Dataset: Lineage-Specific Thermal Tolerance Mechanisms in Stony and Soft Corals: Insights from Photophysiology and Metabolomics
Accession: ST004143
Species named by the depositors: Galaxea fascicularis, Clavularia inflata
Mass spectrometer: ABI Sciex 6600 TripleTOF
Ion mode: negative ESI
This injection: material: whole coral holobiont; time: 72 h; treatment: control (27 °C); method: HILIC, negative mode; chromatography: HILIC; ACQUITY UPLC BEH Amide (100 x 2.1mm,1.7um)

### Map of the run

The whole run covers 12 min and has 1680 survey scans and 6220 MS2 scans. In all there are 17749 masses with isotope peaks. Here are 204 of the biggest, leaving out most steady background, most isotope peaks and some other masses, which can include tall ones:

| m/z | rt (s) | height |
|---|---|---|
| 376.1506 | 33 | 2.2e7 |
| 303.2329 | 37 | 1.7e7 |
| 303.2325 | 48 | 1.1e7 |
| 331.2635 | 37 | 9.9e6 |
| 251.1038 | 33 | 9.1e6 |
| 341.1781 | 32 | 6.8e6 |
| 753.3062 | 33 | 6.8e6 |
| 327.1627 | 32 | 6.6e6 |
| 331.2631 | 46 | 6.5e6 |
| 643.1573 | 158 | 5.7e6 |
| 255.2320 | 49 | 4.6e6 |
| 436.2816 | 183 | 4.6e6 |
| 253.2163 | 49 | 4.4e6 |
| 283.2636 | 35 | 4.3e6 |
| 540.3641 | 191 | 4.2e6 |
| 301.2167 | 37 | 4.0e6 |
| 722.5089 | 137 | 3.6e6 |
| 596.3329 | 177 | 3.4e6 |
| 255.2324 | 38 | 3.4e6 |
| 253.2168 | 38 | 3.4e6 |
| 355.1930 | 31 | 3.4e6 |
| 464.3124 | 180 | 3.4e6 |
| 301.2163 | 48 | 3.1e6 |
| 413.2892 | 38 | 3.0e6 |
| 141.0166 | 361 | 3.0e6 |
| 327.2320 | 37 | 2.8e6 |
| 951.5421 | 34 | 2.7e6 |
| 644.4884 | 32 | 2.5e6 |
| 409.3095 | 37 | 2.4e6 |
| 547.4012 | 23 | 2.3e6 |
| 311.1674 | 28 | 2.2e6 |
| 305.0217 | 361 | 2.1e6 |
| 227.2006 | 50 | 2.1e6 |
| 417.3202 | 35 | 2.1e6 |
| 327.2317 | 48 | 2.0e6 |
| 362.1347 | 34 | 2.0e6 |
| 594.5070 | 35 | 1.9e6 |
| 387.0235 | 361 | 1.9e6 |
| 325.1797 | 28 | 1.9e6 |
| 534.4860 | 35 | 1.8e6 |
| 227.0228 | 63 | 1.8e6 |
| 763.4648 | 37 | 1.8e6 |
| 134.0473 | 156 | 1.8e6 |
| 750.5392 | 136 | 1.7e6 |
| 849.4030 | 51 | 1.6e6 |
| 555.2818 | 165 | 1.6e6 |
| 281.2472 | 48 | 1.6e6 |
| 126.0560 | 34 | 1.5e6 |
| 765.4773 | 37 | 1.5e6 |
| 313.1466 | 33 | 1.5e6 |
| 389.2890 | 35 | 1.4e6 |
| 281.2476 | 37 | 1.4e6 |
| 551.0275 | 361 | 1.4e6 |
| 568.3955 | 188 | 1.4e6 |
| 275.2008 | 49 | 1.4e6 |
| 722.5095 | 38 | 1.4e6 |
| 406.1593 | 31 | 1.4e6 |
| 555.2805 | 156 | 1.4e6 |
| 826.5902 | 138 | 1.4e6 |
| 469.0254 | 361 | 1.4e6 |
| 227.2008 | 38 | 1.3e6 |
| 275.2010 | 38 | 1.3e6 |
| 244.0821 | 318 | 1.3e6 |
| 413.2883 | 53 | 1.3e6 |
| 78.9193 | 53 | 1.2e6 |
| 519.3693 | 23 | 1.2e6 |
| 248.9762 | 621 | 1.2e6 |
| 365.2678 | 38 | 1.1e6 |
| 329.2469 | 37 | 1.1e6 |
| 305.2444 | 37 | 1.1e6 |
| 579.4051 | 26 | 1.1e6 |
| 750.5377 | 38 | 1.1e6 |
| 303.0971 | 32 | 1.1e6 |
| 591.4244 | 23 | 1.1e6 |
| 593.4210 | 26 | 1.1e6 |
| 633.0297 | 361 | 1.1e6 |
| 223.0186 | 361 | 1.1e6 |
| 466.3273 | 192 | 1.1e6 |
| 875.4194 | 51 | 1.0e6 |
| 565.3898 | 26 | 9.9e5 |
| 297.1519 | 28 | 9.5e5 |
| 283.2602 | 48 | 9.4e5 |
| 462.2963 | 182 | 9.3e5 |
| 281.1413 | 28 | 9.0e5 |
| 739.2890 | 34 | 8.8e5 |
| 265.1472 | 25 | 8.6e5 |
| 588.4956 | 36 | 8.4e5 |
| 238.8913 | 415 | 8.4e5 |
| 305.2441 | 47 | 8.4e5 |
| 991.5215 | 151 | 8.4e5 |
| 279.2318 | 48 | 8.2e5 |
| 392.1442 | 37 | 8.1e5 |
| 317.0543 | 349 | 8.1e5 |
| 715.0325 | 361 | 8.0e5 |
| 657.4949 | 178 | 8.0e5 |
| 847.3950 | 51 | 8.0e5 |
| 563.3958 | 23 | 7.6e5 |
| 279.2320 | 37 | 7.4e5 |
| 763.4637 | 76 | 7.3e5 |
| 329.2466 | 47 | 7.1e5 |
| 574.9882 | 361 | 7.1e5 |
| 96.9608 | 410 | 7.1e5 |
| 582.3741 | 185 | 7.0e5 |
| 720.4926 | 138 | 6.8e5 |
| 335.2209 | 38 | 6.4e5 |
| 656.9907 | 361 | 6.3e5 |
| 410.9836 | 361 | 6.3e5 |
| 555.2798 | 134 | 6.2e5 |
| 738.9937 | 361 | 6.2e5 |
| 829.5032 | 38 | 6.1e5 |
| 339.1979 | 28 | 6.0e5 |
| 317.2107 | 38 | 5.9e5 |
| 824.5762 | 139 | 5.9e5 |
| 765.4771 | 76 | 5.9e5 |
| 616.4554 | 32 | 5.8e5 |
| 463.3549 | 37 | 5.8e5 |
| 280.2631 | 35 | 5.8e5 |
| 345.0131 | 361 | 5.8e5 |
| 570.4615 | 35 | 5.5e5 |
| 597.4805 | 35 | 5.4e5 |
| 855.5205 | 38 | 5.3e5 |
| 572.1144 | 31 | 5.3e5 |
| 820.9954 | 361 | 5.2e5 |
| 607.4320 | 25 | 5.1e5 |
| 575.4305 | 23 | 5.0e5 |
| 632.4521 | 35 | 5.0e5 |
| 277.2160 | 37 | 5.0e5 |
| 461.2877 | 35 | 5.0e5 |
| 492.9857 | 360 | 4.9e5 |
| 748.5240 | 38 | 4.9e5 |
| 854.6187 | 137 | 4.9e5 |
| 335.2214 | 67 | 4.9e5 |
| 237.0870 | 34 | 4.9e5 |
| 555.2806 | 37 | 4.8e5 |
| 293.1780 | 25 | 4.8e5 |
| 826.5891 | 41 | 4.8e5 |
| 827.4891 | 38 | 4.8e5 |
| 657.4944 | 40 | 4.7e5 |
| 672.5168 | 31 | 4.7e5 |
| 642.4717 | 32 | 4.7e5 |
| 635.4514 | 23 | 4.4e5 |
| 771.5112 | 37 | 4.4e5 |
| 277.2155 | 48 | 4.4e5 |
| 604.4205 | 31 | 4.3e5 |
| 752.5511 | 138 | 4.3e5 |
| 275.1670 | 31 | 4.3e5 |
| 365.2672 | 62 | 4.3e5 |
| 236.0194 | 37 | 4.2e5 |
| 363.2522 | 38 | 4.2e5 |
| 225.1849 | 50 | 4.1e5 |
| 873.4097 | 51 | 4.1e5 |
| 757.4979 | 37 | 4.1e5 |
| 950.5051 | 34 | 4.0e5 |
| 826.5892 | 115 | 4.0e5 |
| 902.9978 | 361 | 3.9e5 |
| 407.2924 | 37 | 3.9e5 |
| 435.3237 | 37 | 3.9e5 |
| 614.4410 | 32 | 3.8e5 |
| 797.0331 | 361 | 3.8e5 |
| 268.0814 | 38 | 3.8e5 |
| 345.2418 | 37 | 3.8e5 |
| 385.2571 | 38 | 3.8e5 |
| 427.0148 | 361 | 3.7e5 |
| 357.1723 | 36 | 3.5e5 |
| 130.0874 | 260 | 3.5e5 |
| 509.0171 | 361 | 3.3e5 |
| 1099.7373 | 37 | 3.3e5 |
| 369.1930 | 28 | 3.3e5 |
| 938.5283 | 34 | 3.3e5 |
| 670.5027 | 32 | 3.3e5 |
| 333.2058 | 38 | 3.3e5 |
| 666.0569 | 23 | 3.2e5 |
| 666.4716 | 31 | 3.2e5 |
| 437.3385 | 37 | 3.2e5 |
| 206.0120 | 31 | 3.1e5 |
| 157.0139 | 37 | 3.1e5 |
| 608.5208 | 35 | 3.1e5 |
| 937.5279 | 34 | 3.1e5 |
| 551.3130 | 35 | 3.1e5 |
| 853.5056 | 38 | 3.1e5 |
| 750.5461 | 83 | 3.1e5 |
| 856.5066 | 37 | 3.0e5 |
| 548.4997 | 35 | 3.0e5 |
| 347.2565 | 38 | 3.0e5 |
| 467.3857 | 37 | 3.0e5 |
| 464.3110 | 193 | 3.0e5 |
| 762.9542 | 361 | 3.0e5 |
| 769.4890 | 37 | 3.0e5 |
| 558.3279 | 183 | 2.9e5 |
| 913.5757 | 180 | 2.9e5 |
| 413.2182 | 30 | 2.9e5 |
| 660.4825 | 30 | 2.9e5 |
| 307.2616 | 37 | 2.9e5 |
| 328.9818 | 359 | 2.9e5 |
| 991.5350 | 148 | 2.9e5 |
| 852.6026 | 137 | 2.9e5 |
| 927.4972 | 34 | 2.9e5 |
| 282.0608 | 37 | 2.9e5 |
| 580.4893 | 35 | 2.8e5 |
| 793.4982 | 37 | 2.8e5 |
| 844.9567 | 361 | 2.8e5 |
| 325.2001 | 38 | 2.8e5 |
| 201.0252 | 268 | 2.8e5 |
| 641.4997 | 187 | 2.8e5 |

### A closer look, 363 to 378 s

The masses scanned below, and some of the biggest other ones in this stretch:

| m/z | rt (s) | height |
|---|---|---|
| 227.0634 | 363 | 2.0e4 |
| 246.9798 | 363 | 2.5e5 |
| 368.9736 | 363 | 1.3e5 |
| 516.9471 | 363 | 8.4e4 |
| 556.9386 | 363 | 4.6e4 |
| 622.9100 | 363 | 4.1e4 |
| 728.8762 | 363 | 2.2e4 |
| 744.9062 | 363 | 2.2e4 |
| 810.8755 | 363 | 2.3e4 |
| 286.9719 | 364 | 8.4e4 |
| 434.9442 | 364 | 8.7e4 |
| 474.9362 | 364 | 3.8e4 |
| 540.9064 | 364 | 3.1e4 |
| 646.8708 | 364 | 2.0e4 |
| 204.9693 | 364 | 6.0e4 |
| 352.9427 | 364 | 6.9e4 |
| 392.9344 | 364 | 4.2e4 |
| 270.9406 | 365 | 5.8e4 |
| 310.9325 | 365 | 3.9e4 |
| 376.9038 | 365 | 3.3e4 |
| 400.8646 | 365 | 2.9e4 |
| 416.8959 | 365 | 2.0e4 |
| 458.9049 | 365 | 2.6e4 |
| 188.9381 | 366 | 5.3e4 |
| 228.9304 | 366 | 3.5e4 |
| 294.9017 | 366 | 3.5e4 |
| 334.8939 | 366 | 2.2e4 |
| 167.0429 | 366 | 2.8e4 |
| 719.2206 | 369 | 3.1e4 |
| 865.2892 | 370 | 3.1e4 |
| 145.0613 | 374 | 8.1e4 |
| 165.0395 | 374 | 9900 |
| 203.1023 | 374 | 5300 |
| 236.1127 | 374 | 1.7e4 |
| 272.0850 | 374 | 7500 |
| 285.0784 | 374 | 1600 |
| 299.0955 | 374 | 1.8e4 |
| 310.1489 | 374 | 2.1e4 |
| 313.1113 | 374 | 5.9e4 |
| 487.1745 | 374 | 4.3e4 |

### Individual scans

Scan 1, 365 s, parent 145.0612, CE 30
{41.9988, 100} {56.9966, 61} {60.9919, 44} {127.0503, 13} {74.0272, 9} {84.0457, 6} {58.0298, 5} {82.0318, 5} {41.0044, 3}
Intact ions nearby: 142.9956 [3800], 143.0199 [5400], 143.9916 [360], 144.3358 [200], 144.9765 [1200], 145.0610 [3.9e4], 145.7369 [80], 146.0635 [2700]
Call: Composition C5H9N2O3-; not identified further. Likely class: Carboxylic acids and derivatives.
Peak assignments: 127.0503 = C5H7N2O2- (H2O lost) | 84.0457 = C4H6NO- (CH3NO2 lost) | 60.9919 = CHO3- (C4H8N2 lost) | 58.0298 = C2H4NO- (C3H5NO2 lost) | 56.9966 = C2HO2- (C3H8N2O lost) | 41.9988 = CNO- (C4H9NO2 lost)

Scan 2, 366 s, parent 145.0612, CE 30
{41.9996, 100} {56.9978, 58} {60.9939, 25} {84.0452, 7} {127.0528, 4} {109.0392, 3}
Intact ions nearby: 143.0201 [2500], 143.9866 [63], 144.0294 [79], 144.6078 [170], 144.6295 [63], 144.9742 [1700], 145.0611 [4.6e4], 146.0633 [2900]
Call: [M-H]- of C5H10N2O3. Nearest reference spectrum Glutamine, NC(=O)CCC(N)C(=O)O; the fit is partial, so an isomer is as likely. Class: Carboxylic acids and derivatives.
Peak assignments: 127.0528 = C5H7N2O2- (H2O lost) | 84.0452 = C4H6NO- (CH3NO2 lost) | 41.9996 = CNO- (C4H9NO2 lost)

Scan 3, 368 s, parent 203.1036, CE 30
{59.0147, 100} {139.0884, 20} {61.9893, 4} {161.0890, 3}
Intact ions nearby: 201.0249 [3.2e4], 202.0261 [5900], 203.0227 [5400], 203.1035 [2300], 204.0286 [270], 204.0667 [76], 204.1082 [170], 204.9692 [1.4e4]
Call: Best ion formula, uncertain: C8H15N2O4-. The spectrum may be mixed.
Peak assignments: 139.0884 = C7H11N2O- (CH2O2 + H2O lost) | 59.0147 = C2H3O2- (C6H12N2O2 lost)
Structure candidates for C8H16N2O4 [M-H]-, most likely first: N(6)-acetyl-N(6)-hydroxy-lysine, CC(=O)N(O)CCCCC(N)C(=O)O, p=25% | not listed, p=75%

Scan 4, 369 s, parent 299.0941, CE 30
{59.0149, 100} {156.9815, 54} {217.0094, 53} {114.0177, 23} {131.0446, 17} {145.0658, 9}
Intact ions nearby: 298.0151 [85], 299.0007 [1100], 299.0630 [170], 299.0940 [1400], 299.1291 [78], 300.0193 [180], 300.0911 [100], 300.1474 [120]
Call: Low-mass fragments fit 114.0177 C4H4NO3-, 59.0149 C2H3O2-. The spectrum may be mixed.

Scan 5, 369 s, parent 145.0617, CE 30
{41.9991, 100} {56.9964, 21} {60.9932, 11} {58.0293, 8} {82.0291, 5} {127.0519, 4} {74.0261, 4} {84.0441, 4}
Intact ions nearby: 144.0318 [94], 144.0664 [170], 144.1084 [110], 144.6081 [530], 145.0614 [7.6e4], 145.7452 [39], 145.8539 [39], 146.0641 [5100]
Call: Tentative: Glutamine (C5H10N2O3, [M-H]-), NC(=O)CCC(N)C(=O)O, or a close isomer. Belongs to Carboxylic acids and derivatives.
Peak assignments: 127.0519 = C5H7N2O2- (H2O lost) | 84.0441 = C4H6NO- (CH3NO2 lost) | 74.0261 = C2H4NO2- (C3H5NO lost) | 58.0293 = C2H4NO- (C3H5NO2 lost) | 41.9991 = CNO- (C4H9NO2 lost)

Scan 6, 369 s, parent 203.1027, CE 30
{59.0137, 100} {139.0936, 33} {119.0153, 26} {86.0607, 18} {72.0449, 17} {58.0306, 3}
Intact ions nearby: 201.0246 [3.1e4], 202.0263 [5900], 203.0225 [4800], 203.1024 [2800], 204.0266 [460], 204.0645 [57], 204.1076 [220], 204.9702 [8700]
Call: Best ion formula, uncertain: C8H15N2O4-. The spectrum may be mixed.
Peak assignments: 86.0607 = C4H8NO- (C4H7NO3 lost) | 72.0449 = C3H6NO- (C5H9NO3 lost) | 59.0137 = C2H3O2- (C6H12N2O2 lost)

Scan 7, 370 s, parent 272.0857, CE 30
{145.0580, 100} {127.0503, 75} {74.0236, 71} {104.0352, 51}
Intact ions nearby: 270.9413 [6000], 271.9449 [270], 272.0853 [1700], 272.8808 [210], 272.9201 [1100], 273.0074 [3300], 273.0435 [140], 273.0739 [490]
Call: Best ion formula, uncertain: C9H19ClNO6-. Another ion of the same compound would help confirm this.

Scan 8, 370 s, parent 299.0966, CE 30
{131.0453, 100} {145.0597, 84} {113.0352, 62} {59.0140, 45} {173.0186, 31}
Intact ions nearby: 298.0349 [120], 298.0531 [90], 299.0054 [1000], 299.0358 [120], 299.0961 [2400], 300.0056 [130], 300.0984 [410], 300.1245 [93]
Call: Best ion formula, uncertain: C10H19O10-. Another ion of the same compound would help confirm this. Much of the strong signal is not assigned to this ion.

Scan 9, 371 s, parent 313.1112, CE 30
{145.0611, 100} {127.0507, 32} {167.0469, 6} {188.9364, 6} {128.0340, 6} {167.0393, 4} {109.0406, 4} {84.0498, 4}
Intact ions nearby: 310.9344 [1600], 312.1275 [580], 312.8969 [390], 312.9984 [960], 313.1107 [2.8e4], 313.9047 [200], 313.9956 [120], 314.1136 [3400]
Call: Elutes with scan 2, and the two masses fit one molecule, C5H10N2O3, as [M-H]- there and [2M+Na-2H]- here. Going by this scan only: Best ion formula, uncertain: C12H17N4O6-.
Peak assignments: 167.0469 = C7H7N2O3- (C5H10N2O3 lost) | 145.0611 = C5H9N2O3- (C7H8N2O3 lost) | 128.0340 = C5H6NO3- (C7H11N3O3 lost) | 127.0507 = C5H7N2O2- (C7H10N2O4 lost) | 109.0406 = C5H5N2O-

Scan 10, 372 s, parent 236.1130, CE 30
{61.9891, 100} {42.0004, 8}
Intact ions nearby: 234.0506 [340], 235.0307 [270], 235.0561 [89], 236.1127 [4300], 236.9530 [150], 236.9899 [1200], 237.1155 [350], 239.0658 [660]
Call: Best ion formula, uncertain: C9H18NO6-. This scan alone may not settle the call.

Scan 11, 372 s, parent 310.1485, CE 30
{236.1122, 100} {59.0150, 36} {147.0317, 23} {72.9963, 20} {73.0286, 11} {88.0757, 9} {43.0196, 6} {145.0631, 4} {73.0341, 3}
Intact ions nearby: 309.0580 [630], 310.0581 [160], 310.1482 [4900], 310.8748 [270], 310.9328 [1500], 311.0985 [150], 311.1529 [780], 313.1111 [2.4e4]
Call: Low-mass fragments fit 88.0757 C4H10NO-, 73.0286 C3H5O2-, 59.0150 C2H3O2-, 43.0196 C2H3O-.

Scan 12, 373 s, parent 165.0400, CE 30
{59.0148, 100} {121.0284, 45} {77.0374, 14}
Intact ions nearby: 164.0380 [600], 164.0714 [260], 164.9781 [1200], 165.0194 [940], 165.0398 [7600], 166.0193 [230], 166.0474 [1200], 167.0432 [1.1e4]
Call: Composition C5H9O6-; not identified further.
Peak assignments: 59.0148 = C2H3O2- (C3H6O4 lost)
Structure candidates, most likely first: Xylonic acid, O=C(O)C(O)C(O)C(O)CO as [M-H]-, p=8% | Xylan,Birch, OC1OC(O)C(O)C(O)C1O as [M-H]-, p=5% | Glycolaldehyde dimer, OC1COC(O)CO1 as [M+HCOO]-, p=3% | not listed, p=84%

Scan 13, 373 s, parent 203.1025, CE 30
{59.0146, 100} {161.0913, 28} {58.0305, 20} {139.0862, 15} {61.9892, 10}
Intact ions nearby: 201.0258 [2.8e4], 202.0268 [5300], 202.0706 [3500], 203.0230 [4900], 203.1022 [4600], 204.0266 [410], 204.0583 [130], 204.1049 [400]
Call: Best ion formula, uncertain: C8H15N2O4-. The spectrum may be mixed.
Peak assignments: 161.0913 = C6H13N2O3- (C2H2O lost) | 139.0862 = C7H11N2O- (CH2O2 + H2O lost) | 59.0146 = C2H3O2- (C6H12N2O2 lost) | 58.0305 = C2H4NO- (C6H11NO3 lost)

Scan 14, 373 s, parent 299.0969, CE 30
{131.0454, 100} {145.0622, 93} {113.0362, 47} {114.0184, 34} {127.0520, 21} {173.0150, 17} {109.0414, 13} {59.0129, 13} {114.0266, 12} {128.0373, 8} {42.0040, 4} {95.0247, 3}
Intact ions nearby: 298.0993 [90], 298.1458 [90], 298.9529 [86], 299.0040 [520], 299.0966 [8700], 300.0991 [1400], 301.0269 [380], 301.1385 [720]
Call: Low-mass fragments fit 114.0184 C4H4NO3-, 59.0129 C2H3O2-.

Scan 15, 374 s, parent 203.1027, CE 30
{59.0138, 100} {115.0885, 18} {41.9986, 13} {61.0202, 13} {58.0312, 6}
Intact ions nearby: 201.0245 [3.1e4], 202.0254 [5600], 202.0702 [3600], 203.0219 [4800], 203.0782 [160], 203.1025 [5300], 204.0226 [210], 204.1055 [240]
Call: C8H15N2O4-; most likely C8H16N2O4 as [M-H]-. No structure assigned.
Peak assignments: 115.0885 = C5H11N2O- (C3H4O3 lost) | 59.0138 = C2H3O2- (C6H12N2O2 lost) | 58.0312 = C2H4NO- (C6H11NO3 lost) | 41.9986 = CNO- (C7H15NO3 lost)

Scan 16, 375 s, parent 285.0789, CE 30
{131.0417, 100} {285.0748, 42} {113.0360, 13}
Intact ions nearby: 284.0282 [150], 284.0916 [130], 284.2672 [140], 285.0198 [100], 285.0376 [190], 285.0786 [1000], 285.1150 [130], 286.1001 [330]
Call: Best ion formula, uncertain: C10H13N4O6-. This scan alone may not settle the call. Much of the strong signal is not assigned to this ion.

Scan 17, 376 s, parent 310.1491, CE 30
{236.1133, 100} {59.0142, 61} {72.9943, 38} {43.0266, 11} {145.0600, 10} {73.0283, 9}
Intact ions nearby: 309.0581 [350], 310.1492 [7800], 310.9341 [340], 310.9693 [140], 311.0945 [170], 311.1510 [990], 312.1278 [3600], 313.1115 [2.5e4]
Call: Candidate ion formulas, none certain: C12H24NO8-, score 0.80; C13H20N5O4-, score 0.20. Assuming C12H24NO8-: fragments: 236.1133 C9H18NO6-, 73.0283 C3H5O2-, 72.9943 C2HO3-, 59.0142 C2H3O2-.

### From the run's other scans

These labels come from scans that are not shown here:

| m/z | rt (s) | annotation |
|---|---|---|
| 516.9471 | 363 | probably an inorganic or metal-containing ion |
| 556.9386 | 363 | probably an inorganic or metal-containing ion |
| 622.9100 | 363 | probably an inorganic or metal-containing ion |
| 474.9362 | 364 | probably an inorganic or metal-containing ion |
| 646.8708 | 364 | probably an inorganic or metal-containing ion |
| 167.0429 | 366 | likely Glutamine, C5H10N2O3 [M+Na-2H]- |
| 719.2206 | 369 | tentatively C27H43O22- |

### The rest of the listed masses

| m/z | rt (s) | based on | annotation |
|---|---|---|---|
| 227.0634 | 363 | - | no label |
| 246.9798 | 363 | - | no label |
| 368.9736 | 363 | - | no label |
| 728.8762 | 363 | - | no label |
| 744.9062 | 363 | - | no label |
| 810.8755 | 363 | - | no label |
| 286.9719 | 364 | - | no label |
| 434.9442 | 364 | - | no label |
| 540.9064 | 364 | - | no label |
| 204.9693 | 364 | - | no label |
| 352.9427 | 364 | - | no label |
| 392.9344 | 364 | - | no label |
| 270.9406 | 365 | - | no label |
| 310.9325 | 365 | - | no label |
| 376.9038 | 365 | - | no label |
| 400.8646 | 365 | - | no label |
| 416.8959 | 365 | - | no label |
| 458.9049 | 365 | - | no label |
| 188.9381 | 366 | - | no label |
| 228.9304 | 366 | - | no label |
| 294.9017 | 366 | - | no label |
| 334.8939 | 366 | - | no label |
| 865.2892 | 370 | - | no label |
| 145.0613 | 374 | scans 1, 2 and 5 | tentatively Glutamine or an isomer, C5H10N2O3 [M-H]- |
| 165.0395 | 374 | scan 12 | C5H9O6- |
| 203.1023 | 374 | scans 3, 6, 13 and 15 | probably C8H16N2O4 [M-H]- |
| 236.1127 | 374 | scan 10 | tentatively C9H18NO6- |
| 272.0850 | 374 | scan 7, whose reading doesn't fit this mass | no label |
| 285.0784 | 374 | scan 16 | tentatively C10H13N4O6- (the spectrum may be mixed) |
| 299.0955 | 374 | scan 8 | tentatively C10H19O10- (the spectrum may be mixed) |
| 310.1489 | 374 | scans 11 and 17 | no label |
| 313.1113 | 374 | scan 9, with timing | tentatively C12H17N4O6-, though it may just be [2M+Na-2H]- of the molecule that gives 145.0613 (tentatively Glutamine or an isomer) |
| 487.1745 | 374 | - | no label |